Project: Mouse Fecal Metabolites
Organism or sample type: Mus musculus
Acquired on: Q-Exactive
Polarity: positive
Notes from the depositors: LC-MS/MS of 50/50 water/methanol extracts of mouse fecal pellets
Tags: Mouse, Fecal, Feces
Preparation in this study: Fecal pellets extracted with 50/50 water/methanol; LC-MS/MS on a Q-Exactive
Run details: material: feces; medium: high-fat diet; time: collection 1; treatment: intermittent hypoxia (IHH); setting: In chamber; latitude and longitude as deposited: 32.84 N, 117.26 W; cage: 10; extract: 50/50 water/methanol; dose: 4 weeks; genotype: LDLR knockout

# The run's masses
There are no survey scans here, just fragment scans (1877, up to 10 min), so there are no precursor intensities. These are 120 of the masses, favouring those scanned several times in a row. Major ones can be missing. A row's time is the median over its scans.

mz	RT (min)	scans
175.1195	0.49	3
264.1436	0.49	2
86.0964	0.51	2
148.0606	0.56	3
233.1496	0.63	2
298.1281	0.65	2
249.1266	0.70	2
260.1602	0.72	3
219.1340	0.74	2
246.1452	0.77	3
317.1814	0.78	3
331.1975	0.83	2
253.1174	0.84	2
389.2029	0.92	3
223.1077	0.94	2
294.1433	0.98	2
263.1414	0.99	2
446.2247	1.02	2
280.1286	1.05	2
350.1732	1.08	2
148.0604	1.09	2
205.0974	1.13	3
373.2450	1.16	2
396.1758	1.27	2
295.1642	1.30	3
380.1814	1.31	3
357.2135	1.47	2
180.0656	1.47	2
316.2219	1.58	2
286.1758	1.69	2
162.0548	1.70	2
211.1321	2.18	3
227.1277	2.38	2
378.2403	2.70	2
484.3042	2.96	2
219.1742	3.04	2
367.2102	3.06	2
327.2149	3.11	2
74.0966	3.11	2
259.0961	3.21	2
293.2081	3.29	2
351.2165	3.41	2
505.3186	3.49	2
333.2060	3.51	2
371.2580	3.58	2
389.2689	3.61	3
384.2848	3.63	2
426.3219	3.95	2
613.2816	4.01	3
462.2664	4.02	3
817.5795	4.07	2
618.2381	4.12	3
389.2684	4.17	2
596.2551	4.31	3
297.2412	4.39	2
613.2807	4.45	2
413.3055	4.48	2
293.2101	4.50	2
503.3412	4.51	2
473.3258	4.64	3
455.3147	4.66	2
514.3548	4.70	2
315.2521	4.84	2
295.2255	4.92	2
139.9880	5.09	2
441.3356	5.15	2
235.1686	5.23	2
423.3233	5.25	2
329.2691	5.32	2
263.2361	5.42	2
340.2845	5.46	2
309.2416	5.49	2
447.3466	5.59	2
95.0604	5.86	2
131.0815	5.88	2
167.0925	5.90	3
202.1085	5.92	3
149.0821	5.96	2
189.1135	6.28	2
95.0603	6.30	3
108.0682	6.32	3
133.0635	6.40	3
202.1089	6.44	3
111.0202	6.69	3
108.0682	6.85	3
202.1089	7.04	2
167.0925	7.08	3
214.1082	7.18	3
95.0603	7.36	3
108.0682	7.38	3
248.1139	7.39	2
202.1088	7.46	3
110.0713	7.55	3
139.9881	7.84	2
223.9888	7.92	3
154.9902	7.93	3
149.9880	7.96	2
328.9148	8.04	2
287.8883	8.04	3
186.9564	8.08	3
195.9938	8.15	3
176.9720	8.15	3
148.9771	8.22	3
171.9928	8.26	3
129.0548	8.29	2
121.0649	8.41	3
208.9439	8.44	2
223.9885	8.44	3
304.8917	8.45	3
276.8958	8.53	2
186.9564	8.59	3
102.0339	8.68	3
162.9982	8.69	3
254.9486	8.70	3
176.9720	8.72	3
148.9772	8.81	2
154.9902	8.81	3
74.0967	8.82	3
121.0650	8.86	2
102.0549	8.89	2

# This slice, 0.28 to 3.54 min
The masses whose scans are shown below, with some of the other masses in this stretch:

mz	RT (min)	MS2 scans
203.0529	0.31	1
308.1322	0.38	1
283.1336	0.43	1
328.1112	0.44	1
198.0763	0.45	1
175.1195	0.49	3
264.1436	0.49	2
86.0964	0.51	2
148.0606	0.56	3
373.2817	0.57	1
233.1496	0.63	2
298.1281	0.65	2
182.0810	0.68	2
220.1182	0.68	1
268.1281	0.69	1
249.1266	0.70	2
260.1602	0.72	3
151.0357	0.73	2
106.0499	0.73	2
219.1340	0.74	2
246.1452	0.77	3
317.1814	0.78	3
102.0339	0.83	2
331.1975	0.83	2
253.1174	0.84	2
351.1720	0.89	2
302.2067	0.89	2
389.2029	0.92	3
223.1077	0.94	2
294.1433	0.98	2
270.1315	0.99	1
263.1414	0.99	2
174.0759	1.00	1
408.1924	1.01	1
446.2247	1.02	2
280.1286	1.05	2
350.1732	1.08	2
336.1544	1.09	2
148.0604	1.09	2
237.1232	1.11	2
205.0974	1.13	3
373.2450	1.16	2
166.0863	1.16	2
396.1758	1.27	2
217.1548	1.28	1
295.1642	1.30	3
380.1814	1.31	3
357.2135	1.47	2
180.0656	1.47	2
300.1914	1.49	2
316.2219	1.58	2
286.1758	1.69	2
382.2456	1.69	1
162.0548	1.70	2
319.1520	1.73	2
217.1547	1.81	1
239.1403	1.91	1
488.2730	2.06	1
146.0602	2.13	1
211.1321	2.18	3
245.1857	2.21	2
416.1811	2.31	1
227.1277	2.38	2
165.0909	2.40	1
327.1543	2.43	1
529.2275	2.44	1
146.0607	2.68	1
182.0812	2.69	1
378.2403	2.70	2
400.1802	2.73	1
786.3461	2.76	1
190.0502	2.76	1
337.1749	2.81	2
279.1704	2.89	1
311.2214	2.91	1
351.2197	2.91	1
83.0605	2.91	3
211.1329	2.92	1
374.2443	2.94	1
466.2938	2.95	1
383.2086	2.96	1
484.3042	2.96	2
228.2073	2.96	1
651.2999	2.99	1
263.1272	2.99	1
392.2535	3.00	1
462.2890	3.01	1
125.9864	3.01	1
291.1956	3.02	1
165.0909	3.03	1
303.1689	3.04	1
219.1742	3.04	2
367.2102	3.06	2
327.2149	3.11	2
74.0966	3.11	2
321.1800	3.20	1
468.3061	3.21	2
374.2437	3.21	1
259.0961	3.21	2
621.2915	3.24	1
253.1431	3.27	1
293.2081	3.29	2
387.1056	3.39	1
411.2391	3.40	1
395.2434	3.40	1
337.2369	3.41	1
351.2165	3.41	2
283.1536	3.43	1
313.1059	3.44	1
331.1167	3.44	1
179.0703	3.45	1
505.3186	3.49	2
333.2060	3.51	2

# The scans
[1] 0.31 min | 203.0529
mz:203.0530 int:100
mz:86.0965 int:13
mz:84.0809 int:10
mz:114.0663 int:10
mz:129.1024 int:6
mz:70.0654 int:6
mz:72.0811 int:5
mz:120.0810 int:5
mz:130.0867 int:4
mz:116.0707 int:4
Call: Not annotated.

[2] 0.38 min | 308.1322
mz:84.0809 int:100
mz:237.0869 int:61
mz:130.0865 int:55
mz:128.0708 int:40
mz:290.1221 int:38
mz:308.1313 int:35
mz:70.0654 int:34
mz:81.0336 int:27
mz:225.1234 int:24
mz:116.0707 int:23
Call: Tentative composition C12H22NO8+.
Annotated peaks: 308.1313 C12H22NO8+ (precursor); 290.1221 C12H20NO7+; 130.0865 C6H12NO2+; 128.0708 C6H10NO2+; 116.0707 C5H10NO2+; 84.0809 C5H10N+; 81.0336 C5H5O+; 70.0654 C4H8N+

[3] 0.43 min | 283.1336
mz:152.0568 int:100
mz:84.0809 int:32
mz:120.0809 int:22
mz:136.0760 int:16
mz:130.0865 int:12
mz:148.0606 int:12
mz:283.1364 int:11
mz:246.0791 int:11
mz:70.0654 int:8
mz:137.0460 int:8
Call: Small ions: 120.0809 C8H10N+, 84.0809 C5H10N+, 70.0654 C4H8N+. Commonly read as 120.0809 (phenylalanine immonium), 84.0809 (lysine or pipecolate immonium), though other structures fit.

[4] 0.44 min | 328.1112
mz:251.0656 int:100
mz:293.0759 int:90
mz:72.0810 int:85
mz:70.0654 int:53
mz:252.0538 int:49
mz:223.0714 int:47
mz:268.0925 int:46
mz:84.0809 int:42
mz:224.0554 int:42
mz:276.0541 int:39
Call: Likely metal adduct ion.

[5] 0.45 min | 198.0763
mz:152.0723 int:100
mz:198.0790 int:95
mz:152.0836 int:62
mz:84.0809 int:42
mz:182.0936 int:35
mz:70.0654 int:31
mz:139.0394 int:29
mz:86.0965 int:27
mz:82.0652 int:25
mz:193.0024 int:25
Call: Neutral losses: CH2O2 to 152.0723. Small ions: 84.0809 C5H10N+, 82.0652 C5H8N+, 70.0654 C4H8N+. Commonly read as 84.0809 (lysine or pipecolate immonium), 70.0654 (proline immonium), though other structures fit.

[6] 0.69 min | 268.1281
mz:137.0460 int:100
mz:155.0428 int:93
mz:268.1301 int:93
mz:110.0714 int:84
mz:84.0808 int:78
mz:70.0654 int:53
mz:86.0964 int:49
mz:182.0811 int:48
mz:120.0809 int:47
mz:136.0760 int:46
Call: Small ions: 120.0809 C8H10N+, 86.0964 C5H12N+, 84.0808 C5H10N+, 70.0654 C4H8N+. Commonly read as 120.0809 (phenylalanine immonium), 86.0964 (leucine or isoleucine immonium), 84.0808 (lysine or pipecolate immonium), though other structures fit.

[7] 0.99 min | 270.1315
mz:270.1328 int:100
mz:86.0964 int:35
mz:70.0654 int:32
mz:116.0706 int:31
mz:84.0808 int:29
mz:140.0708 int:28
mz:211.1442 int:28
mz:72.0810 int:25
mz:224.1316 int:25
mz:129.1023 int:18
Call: Tentative composition C13H20NO5+. This scan alone may not settle the call.
Annotated peaks: 270.1328 C13H20NO5+ (precursor); 140.0708 C7H10NO2+; 116.0706 C5H10NO2+; 86.0964 C5H12N+; 84.0808 C5H10N+; 72.0810 C4H10N+; 70.0654 C4H8N+

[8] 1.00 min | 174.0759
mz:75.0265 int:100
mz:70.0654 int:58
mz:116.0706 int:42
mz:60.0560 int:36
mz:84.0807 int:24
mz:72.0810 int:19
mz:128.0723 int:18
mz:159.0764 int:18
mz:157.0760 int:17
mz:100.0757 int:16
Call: Tentative composition C7H12NO4+.

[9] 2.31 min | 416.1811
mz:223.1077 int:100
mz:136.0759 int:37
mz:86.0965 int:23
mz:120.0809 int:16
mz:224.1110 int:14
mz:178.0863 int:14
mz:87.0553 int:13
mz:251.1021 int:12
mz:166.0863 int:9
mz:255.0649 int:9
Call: Likely Ser-Tyr-Phe, NC(CO)C(=O)NC(Cc1ccc(O)cc1)C(=O)NC(Cc1ccccc1)C(=O)O or a close isomer (C21H25N3O6, [M+H]+).
Annotated peaks: 255.0649 C15H11O4+; 251.1021 C12H15N2O4+; 223.1077 C11H15N2O3+; 178.0863 C10H12NO2+; 166.0863 C9H12NO2+; 136.0759 C8H10NO+; 120.0809 C8H10N+; 87.0553 C3H7N2O+; 86.0965 C5H12N+

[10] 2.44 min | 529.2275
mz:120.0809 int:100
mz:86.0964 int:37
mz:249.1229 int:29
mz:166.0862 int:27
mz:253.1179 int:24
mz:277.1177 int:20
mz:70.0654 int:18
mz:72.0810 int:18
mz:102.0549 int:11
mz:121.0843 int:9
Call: Likely formula C26H32N4O8 ([M+H]+, ion C26H33N4O8+).
Annotated peaks: 277.1177 C14H17N2O4+; 253.1179 C12H17N2O4+; 249.1229 C13H17N2O3+; 166.0862 C9H12NO2+; 120.0809 C8H10N+; 102.0549 C4H8NO2+; 86.0964 C5H12N+; 72.0810 C4H10N+; 70.0654 C4H8N+
Candidates for C26H32N4O8 [M+H]+, with the chance of each: NC(Cc1ccccc1)C(=O)NC(CCC(=O)O)C(=O)NC(CO)C(=O)NC(Cc1ccccc1)C(=O)O (in silico), p=0.10; NC(Cc1ccccc1)C(=O)NC(CCC(=O)O)C(=O)NC(Cc1ccccc1)C(=O)NC(CO)C(=O)O (in silico), p=0.03; not listed, p=0.87

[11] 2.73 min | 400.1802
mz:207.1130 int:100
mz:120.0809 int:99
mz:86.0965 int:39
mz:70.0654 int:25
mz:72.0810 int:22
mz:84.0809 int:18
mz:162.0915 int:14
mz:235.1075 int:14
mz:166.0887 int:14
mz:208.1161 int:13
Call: Small ions: 120.0809 C8H10N+, 86.0965 C5H12N+, 84.0809 C5H10N+, 72.0810 C4H10N+, 70.0654 C4H8N+. Commonly read as 120.0809 (phenylalanine immonium), 86.0965 (leucine or isoleucine immonium), 84.0809 (lysine or pipecolate immonium), though other structures fit.

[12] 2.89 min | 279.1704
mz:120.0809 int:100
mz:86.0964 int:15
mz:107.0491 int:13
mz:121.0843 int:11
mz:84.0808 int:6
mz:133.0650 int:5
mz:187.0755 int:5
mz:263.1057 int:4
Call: Tentatively H-Leu-Phe-OH, CC(C)CC(N)C(=O)NC(Cc1ccccc1)C(=O)O or a related isomer (C15H22N2O3, [M+H]+). Class: Carboxylic acids and derivatives.
Annotated peaks: 187.0755 C12H11O2+; 133.0650 C9H9O+; 120.0809 C8H10N+; 107.0491 C7H7O+; 86.0964 C5H12N+; 84.0808 C5H10N+
Candidates for C15H22N2O3 [M+H]+, with the chance of each: H-Leu-Phe-OH, CC(C)CC(N)C(=O)NC(Cc1ccccc1)C(=O)O, p=0.30; Phenylalanylisoleucine, CCC(C)C(NC(=O)C(N)Cc1ccccc1)C(=O)O, p=0.11; H-Ile-Phe, CCC(C)C(N)C(=O)NC(Cc1ccccc1)C(=O)O, p=0.08; H-Phe-Leu-OH, CC(C)CC(NC(=O)C(N)Cc1ccccc1)C(=O)O, p=0.03; not listed, p=0.48

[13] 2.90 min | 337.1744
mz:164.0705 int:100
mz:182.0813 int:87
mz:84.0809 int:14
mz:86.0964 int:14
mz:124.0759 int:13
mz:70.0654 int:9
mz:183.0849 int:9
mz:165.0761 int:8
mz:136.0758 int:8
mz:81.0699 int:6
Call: Likely formula C17H24N2O5 ([M+H]+, ion C17H25N2O5+).
Annotated peaks: 182.0813 C9H12NO3+; 164.0705 C9H10NO2+; 136.0758 C8H10NO+; 124.0759 C7H10NO+; 86.0964 C5H12N+; 84.0809 C5H10N+; 81.0699 C6H9+; 70.0654 C4H8N+

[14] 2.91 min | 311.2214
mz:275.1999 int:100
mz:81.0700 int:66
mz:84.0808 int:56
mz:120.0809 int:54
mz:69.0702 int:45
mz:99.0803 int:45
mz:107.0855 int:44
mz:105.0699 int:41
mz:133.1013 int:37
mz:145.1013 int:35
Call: Neutral losses: 2 H2O to 275.1999. Small ions: 133.1013 C10H13+, 120.0809 C8H10N+, 107.0855 C8H11+, 105.0699 C8H9+, 84.0808 C5H10N+, 81.0700 C6H9+, 69.0702 C5H9+. Commonly read as 120.0809 (phenylalanine immonium), 84.0808 (lysine or pipecolate immonium), though other structures fit.

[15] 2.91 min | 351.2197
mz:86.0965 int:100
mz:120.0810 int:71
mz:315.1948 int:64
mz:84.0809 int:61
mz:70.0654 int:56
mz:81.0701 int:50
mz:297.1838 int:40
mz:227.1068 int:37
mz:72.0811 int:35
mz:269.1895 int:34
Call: Small ions: 120.0810 C8H10N+, 86.0965 C5H12N+, 84.0809 C5H10N+, 81.0701 C6H9+, 72.0811 C4H10N+, 70.0654 C4H8N+. Commonly read as 120.0810 (phenylalanine immonium), 86.0965 (leucine or isoleucine immonium), 84.0809 (lysine or pipecolate immonium), though other structures fit.

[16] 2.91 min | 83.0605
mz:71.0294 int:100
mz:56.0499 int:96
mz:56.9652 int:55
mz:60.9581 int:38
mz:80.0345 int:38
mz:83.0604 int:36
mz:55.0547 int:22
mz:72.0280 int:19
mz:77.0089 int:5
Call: Composition C4H7N2+; not identified further. This scan alone may not settle the call. Much of the strong signal is not assigned to this ion.

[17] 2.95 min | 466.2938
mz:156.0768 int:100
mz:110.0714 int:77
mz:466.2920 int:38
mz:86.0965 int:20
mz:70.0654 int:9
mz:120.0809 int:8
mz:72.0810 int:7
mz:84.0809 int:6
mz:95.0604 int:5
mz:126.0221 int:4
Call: Tentative composition C24H40N3O6+.
Annotated peaks: 466.2920 C24H40N3O6+ (precursor); 156.0768 C6H10N3O2+; 120.0809 C8H10N+; 110.0714 C5H8N3+; 95.0604 C5H7N2+; 86.0965 C5H12N+; 84.0809 C5H10N+; 72.0810 C4H10N+; 70.0654 C4H8N+

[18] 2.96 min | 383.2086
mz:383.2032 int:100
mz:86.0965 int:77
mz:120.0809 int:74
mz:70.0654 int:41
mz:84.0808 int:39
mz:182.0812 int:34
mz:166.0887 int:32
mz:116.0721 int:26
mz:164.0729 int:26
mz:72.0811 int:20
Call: Small ions: 120.0809 C8H10N+, 116.0721 C5H10NO2+, 86.0965 C5H12N+, 84.0808 C5H10N+, 72.0811 C4H10N+, 70.0654 C4H8N+. Commonly read as 120.0809 (phenylalanine immonium), 86.0965 (leucine or isoleucine immonium), 84.0808 (lysine or pipecolate immonium), though other structures fit.

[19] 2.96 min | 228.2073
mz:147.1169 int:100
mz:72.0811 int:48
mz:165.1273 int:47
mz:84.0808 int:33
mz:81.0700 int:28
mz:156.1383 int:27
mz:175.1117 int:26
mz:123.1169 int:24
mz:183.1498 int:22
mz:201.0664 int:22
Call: Tentative composition C12H26N3O+. The call may need more than this one scan.
Annotated peaks: 183.1498 C10H19N2O+; 156.1383 C9H18NO+; 123.1169 C9H15+; 84.0808 C5H10N+; 81.0700 C6H9+; 72.0811 C4H10N+

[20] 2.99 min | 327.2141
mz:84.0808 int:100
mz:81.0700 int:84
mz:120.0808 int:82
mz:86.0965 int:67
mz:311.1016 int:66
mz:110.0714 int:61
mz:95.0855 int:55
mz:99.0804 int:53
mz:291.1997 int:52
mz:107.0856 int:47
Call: Small ions: 120.0808 C8H10N+, 107.0856 C8H11+, 95.0855 C7H11+, 86.0965 C5H12N+, 84.0808 C5H10N+, 81.0700 C6H9+. Commonly read as 120.0808 (phenylalanine immonium), 86.0965 (leucine or isoleucine immonium), 84.0808 (lysine or pipecolate immonium), though other structures fit.

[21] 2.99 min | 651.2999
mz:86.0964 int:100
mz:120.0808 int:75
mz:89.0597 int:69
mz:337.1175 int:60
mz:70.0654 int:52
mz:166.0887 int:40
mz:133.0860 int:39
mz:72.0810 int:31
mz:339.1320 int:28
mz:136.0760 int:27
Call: Likely formula C34H42N4O9 ([M+H]+, ion C34H43N4O9+). This scan alone may not settle the call.
Annotated peaks: 136.0760 C8H10NO+; 120.0808 C8H10N+; 86.0964 C5H12N+; 72.0810 C4H10N+; 70.0654 C4H8N+

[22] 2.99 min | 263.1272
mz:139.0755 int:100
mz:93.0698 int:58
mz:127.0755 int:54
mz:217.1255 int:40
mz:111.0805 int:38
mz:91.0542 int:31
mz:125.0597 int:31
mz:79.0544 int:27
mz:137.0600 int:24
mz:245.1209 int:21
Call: Small ions: 93.0698 C7H9+, 79.0544 C6H7+.

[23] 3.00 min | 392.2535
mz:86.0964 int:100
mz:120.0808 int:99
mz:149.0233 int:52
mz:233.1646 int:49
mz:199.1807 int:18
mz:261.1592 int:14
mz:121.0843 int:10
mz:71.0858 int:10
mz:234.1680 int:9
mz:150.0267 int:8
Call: Likely formula C21H33N3O4 ([M+H]+, ion C21H34N3O4+).
Annotated peaks: 261.1592 C15H21N2O2+; 233.1646 C14H21N2O+; 199.1807 C11H23N2O+; 149.0233 C8H5O3+; 120.0808 C8H10N+; 86.0964 C5H12N+; 71.0858 C5H11+
Candidates for C21H33N3O4 [M+H]+, with the chance of each: Ile-Phe-Ile, CCC(C)C(N)C(=O)NC(Cc1ccccc1)C(=O)NC(C(=O)O)C(C)CC, p=0.09; Leu-Phe-Ile, CCC(C)C(NC(=O)C(Cc1ccccc1)NC(=O)C(N)CC(C)C)C(=O)O, p=0.07; Leu-Phe-Leu, CC(C)CC(N)C(=O)NC(Cc1ccccc1)C(=O)NC(CC(C)C)C(=O)O, p=0.05; Ile-Phe-Leu, CCC(C)C(N)C(=O)NC(Cc1ccccc1)C(=O)NC(CC(C)C)C(=O)O, p=0.03; not listed, p=0.76

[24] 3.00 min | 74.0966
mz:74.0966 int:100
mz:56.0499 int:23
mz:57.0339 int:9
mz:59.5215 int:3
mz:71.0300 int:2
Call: Tentative composition C4H12N+. This scan alone may not settle the call.

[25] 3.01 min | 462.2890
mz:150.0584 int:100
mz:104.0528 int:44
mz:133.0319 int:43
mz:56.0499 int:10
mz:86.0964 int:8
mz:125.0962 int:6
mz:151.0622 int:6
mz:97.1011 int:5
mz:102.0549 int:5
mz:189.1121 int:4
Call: Tentative composition C23H44NO6S+.
Annotated peaks: 189.1121 C9H17O4+; 150.0584 C5H12NO2S+; 133.0319 C5H9O2S+; 125.0962 C8H13O+; 104.0528 C4H10NS+; 102.0549 C4H8NO2+; 97.1011 C7H13+; 86.0964 C5H12N+; 56.0499 C3H6N+

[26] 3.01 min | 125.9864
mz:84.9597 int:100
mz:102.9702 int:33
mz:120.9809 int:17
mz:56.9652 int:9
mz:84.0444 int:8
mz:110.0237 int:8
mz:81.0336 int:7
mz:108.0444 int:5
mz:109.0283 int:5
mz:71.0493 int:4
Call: Likely calcium adduct ion: CaC3H4NO2+.

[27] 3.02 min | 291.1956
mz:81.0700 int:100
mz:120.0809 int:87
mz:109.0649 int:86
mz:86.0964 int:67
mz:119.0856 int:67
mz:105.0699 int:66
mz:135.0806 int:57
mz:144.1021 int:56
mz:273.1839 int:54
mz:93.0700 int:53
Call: Neutral losses: H2O to 273.1839. Small ions: 119.0856 C9H11+, 105.0699 C8H9+, 93.0700 C7H9+, 86.0964 C5H12N+, 81.0700 C6H9+. Commonly read as 86.0964 (leucine or isoleucine immonium), though other structures fit.

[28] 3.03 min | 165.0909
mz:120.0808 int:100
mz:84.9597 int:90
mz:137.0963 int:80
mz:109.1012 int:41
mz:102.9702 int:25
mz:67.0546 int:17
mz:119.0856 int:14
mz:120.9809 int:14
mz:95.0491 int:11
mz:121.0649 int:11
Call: Neutral losses: CO to 137.0963, CH2O2 to 119.0856. Small ions: 120.0808 C8H10N+, 119.0856 C9H11+, 109.1012 C8H13+, 67.0546 C5H7+. Commonly read as 120.0808 (phenylalanine immonium), though other structures fit.

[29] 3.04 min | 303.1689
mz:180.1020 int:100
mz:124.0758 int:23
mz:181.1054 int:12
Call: Tentative composition C17H23N2O3+.
Annotated peaks: 180.1020 C10H14NO2+; 124.0758 C7H10NO+

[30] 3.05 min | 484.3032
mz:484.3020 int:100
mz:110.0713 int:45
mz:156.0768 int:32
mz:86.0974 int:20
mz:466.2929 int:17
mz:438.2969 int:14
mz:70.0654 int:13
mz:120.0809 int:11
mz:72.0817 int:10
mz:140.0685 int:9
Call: Tentative composition C24H42N3O7+. Class: Carboxylic acids and derivatives. This scan alone may not settle the call.
Annotated peaks: 484.3020 C24H42N3O7+ (precursor); 466.2929 C24H40N3O6+; 438.2969 C23H40N3O5+; 156.0768 C6H10N3O2+; 120.0809 C8H10N+; 110.0713 C5H8N3+; 86.0974 C5H12N+; 72.0817 C4H10N+; 70.0654 C4H8N+

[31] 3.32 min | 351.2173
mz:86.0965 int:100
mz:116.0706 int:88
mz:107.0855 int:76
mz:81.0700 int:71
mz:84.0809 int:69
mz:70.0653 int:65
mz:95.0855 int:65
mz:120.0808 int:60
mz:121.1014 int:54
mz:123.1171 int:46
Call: Formula candidates: C21H27N4O+ 0.18. Small ions: 123.1171 C9H15+, 121.1014 C9H13+, 120.0808 C8H10N+, 116.0706 C5H10NO2+, 107.0855 C8H11+, 95.0855 C7H11+, 86.0965 C5H12N+, 84.0809 C5H10N+, 81.0700 C6H9+, 70.0653 C4H8N+. Commonly read as 120.0808 (phenylalanine immonium), 86.0965 (leucine or isoleucine immonium), 84.0809 (lysine or pipecolate immonium), though other structures fit.

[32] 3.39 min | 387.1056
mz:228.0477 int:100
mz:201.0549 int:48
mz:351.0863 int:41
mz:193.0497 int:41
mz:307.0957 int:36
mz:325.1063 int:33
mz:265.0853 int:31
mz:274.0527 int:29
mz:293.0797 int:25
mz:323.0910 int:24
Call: Composition C20H19O8+; not identified further.
Annotated peaks: 351.0863 C20H15O6+; 325.1063 C19H17O5+; 323.0910 C19H15O5+; 307.0957 C19H15O4+; 293.0797 C18H13O4+; 265.0853 C17H13O3+; 201.0549 C12H9O3+; 193.0497 C10H9O4+

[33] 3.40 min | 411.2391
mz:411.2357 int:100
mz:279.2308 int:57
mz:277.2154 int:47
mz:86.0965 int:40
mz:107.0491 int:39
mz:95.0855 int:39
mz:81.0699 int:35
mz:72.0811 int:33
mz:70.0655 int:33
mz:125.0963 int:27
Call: Formula candidates: C23H31N4O3+ 0.48. Small ions: 95.0855 C7H11+, 86.0965 C5H12N+, 81.0699 C6H9+, 72.0811 C4H10N+, 70.0655 C4H8N+. Commonly read as 86.0965 (leucine or isoleucine immonium), 70.0655 (proline immonium), though other structures fit.

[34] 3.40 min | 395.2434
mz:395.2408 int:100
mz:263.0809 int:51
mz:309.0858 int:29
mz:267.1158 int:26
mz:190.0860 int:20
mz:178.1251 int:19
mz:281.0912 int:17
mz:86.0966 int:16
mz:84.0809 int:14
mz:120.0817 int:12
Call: Small ions: 120.0817 C8H10N+, 86.0966 C5H12N+, 84.0809 C5H10N+. Commonly read as 120.0817 (phenylalanine immonium), 86.0966 (leucine or isoleucine immonium), 84.0809 (lysine or pipecolate immonium), though other structures fit.

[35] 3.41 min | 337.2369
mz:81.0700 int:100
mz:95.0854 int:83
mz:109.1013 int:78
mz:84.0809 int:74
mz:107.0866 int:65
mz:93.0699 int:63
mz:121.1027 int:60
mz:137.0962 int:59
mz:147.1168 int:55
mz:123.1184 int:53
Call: Small ions: 147.1168 C11H15+, 123.1184 C9H15+, 121.1027 C9H13+, 109.1013 C8H13+, 107.0866 C8H11+, 93.0699 C7H9+, 84.0809 C5H10N+, 81.0700 C6H9+. Commonly read as 84.0809 (lysine or pipecolate immonium), though other structures fit.

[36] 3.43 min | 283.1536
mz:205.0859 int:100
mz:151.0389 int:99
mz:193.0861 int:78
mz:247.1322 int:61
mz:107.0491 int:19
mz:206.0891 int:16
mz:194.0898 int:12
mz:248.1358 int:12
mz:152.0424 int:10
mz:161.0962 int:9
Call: Likely formula C15H22O5 ([M+H]+, ion C15H23O5+).
Annotated peaks: 247.1322 C15H19O3+; 205.0859 C12H13O3+; 193.0861 C11H13O3+; 161.0962 C11H13O+; 151.0389 C8H7O3+; 107.0491 C7H7O+

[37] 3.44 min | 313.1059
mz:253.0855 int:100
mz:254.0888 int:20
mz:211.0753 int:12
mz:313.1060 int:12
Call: Tentative composition C18H17O5+.
Annotated peaks: 313.1060 C18H17O5+ (precursor); 253.0855 C16H13O3+; 211.0753 C14H11O2+
Candidates for C18H16O5 [M+H]+, with the chance of each: Combretastatin D-1, O=C1CCc2ccc(O)c(c2)Oc2ccc(cc2)C2OC2CO1, p=0.26; O=C1CCc2ccc(O)c(c2)Oc2cccc(c2)C2OC2CO1, p=0.04; not listed, p=0.70

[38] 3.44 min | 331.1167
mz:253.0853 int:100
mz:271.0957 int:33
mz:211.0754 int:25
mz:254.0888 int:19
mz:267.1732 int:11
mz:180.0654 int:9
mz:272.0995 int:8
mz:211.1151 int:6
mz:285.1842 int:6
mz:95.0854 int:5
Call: Likely formula C18H18O6 ([M+H]+, ion C18H19O6+).
Annotated peaks: 271.0957 C16H15O4+; 253.0853 C16H13O3+; 211.0754 C14H11O2+; 95.0854 C7H11+

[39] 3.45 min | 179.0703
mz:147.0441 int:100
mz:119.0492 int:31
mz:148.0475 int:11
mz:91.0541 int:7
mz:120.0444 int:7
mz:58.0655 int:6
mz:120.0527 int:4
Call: Tentative composition C10H11O3+. May be an in-source fragment.
Annotated peaks: 147.0441 C9H7O2+; 119.0492 C8H7O+; 91.0541 C7H7+

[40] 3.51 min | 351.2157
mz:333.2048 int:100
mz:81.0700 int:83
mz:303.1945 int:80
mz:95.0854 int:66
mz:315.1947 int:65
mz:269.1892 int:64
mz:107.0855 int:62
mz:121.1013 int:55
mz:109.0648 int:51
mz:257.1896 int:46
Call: Neutral losses: H2O to 333.2048, 2 H2O to 315.1947. Small ions: 121.1013 C9H13+, 81.0700 C6H9+.

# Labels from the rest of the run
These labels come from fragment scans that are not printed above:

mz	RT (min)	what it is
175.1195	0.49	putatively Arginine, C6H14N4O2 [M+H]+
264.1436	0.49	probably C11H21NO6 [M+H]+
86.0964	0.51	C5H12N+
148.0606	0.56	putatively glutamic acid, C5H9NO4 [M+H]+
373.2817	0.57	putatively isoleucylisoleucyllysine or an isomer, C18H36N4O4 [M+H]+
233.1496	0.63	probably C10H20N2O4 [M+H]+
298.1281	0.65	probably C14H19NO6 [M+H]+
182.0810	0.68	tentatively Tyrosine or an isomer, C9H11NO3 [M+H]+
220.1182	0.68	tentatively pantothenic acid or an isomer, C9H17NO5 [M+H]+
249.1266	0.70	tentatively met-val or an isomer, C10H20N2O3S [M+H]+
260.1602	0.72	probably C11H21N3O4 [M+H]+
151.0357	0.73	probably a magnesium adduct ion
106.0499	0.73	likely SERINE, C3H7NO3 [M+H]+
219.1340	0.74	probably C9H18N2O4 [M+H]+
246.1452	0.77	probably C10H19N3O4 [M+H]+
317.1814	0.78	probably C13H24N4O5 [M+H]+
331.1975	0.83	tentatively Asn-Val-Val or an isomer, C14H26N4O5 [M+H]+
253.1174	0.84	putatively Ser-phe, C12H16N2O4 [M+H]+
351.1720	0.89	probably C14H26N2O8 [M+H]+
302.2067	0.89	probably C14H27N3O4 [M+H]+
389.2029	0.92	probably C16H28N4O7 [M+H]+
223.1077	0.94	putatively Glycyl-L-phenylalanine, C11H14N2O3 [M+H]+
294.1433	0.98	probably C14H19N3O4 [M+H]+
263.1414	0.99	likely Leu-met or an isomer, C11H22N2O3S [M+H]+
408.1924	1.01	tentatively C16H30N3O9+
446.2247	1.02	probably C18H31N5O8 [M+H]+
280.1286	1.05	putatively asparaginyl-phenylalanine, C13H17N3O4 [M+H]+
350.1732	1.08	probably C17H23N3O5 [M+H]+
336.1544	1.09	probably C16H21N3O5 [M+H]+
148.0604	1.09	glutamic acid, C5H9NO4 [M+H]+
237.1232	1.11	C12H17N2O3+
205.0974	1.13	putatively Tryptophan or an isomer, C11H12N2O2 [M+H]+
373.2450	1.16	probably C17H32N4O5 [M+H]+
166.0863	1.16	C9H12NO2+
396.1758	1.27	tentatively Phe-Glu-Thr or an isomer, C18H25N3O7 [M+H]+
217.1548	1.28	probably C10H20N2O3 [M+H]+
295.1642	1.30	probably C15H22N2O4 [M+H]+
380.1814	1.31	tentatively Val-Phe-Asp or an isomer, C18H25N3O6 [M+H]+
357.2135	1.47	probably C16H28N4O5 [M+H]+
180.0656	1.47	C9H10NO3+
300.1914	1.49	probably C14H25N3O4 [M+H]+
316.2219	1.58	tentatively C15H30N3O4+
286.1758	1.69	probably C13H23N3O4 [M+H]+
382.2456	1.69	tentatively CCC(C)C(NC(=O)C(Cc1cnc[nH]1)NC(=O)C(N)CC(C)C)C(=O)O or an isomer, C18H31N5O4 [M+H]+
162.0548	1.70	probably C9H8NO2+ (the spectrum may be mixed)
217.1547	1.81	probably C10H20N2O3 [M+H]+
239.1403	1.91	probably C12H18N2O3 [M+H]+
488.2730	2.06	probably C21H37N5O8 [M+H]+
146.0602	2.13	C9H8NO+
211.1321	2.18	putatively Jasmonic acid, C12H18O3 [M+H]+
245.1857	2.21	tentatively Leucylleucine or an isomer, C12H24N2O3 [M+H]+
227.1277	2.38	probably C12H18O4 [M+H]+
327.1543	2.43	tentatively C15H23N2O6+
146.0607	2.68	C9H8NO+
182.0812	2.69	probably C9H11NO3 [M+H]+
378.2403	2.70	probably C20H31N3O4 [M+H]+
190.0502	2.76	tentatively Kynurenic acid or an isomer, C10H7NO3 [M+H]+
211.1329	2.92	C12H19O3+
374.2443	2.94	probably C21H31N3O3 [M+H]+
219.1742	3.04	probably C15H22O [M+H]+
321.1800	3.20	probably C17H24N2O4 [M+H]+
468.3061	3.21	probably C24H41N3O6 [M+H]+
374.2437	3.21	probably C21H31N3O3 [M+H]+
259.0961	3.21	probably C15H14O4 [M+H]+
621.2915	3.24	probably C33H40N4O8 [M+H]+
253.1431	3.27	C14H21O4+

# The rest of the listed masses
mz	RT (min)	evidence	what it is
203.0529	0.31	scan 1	not assigned
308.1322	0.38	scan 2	tentatively C12H22NO8+
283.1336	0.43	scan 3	not assigned
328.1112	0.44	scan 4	probably a metal adduct ion
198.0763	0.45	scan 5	not assigned
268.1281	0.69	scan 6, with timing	probably [M+Na]+ of the molecule that gives 246.1452 (C10H19N3O4)
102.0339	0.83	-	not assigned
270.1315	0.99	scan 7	tentatively C13H20NO5+
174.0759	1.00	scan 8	tentatively C7H12NO4+
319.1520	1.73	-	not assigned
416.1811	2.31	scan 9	likely Ser-Tyr-Phe or an isomer, C21H25N3O6 [M+H]+
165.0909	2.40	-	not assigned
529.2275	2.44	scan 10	probably C26H32N4O8 [M+H]+
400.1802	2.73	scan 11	not assigned
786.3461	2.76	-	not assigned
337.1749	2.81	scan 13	probably C17H24N2O5 [M+H]+
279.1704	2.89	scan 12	tentatively H-Leu-Phe-OH or an isomer, C15H22N2O3 [M+H]+
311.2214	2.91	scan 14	not assigned
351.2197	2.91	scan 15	not assigned
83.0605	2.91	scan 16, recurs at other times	probably C4H7N2+ (the spectrum may be mixed) (perhaps background, or a peak's tail)
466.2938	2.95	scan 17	tentatively C24H40N3O6+
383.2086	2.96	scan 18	not assigned
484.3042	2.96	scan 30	tentatively C24H42N3O7+
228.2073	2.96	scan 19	tentatively C12H26N3O+
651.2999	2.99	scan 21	probably C34H42N4O9 [M+H]+
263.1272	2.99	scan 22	not assigned
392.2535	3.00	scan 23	probably C21H33N3O4 [M+H]+
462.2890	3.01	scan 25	tentatively C23H44NO6S+
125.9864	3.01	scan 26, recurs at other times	probably a calcium adduct ion (perhaps background, or a peak's tail)
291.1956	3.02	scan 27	not assigned
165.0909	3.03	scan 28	not assigned
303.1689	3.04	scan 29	tentatively C17H23N2O3+
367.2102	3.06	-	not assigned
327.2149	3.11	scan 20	not assigned
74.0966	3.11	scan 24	tentatively C4H12N+
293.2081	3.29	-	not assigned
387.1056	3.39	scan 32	C20H19O8+
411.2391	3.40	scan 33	not assigned
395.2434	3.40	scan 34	not assigned
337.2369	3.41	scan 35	not assigned
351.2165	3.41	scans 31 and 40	not assigned
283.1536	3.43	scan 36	probably C15H22O5 [M+H]+
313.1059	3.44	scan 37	tentatively C18H17O5+
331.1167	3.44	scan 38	probably C18H18O6 [M+H]+
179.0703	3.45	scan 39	tentatively C10H11O3+
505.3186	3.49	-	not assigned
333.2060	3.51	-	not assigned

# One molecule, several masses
- At 0.77 min, 2 masses probably come from one molecule, C10H19N3O4: 246.1452 [M+H]+ and 268.1281 [M+Na]+.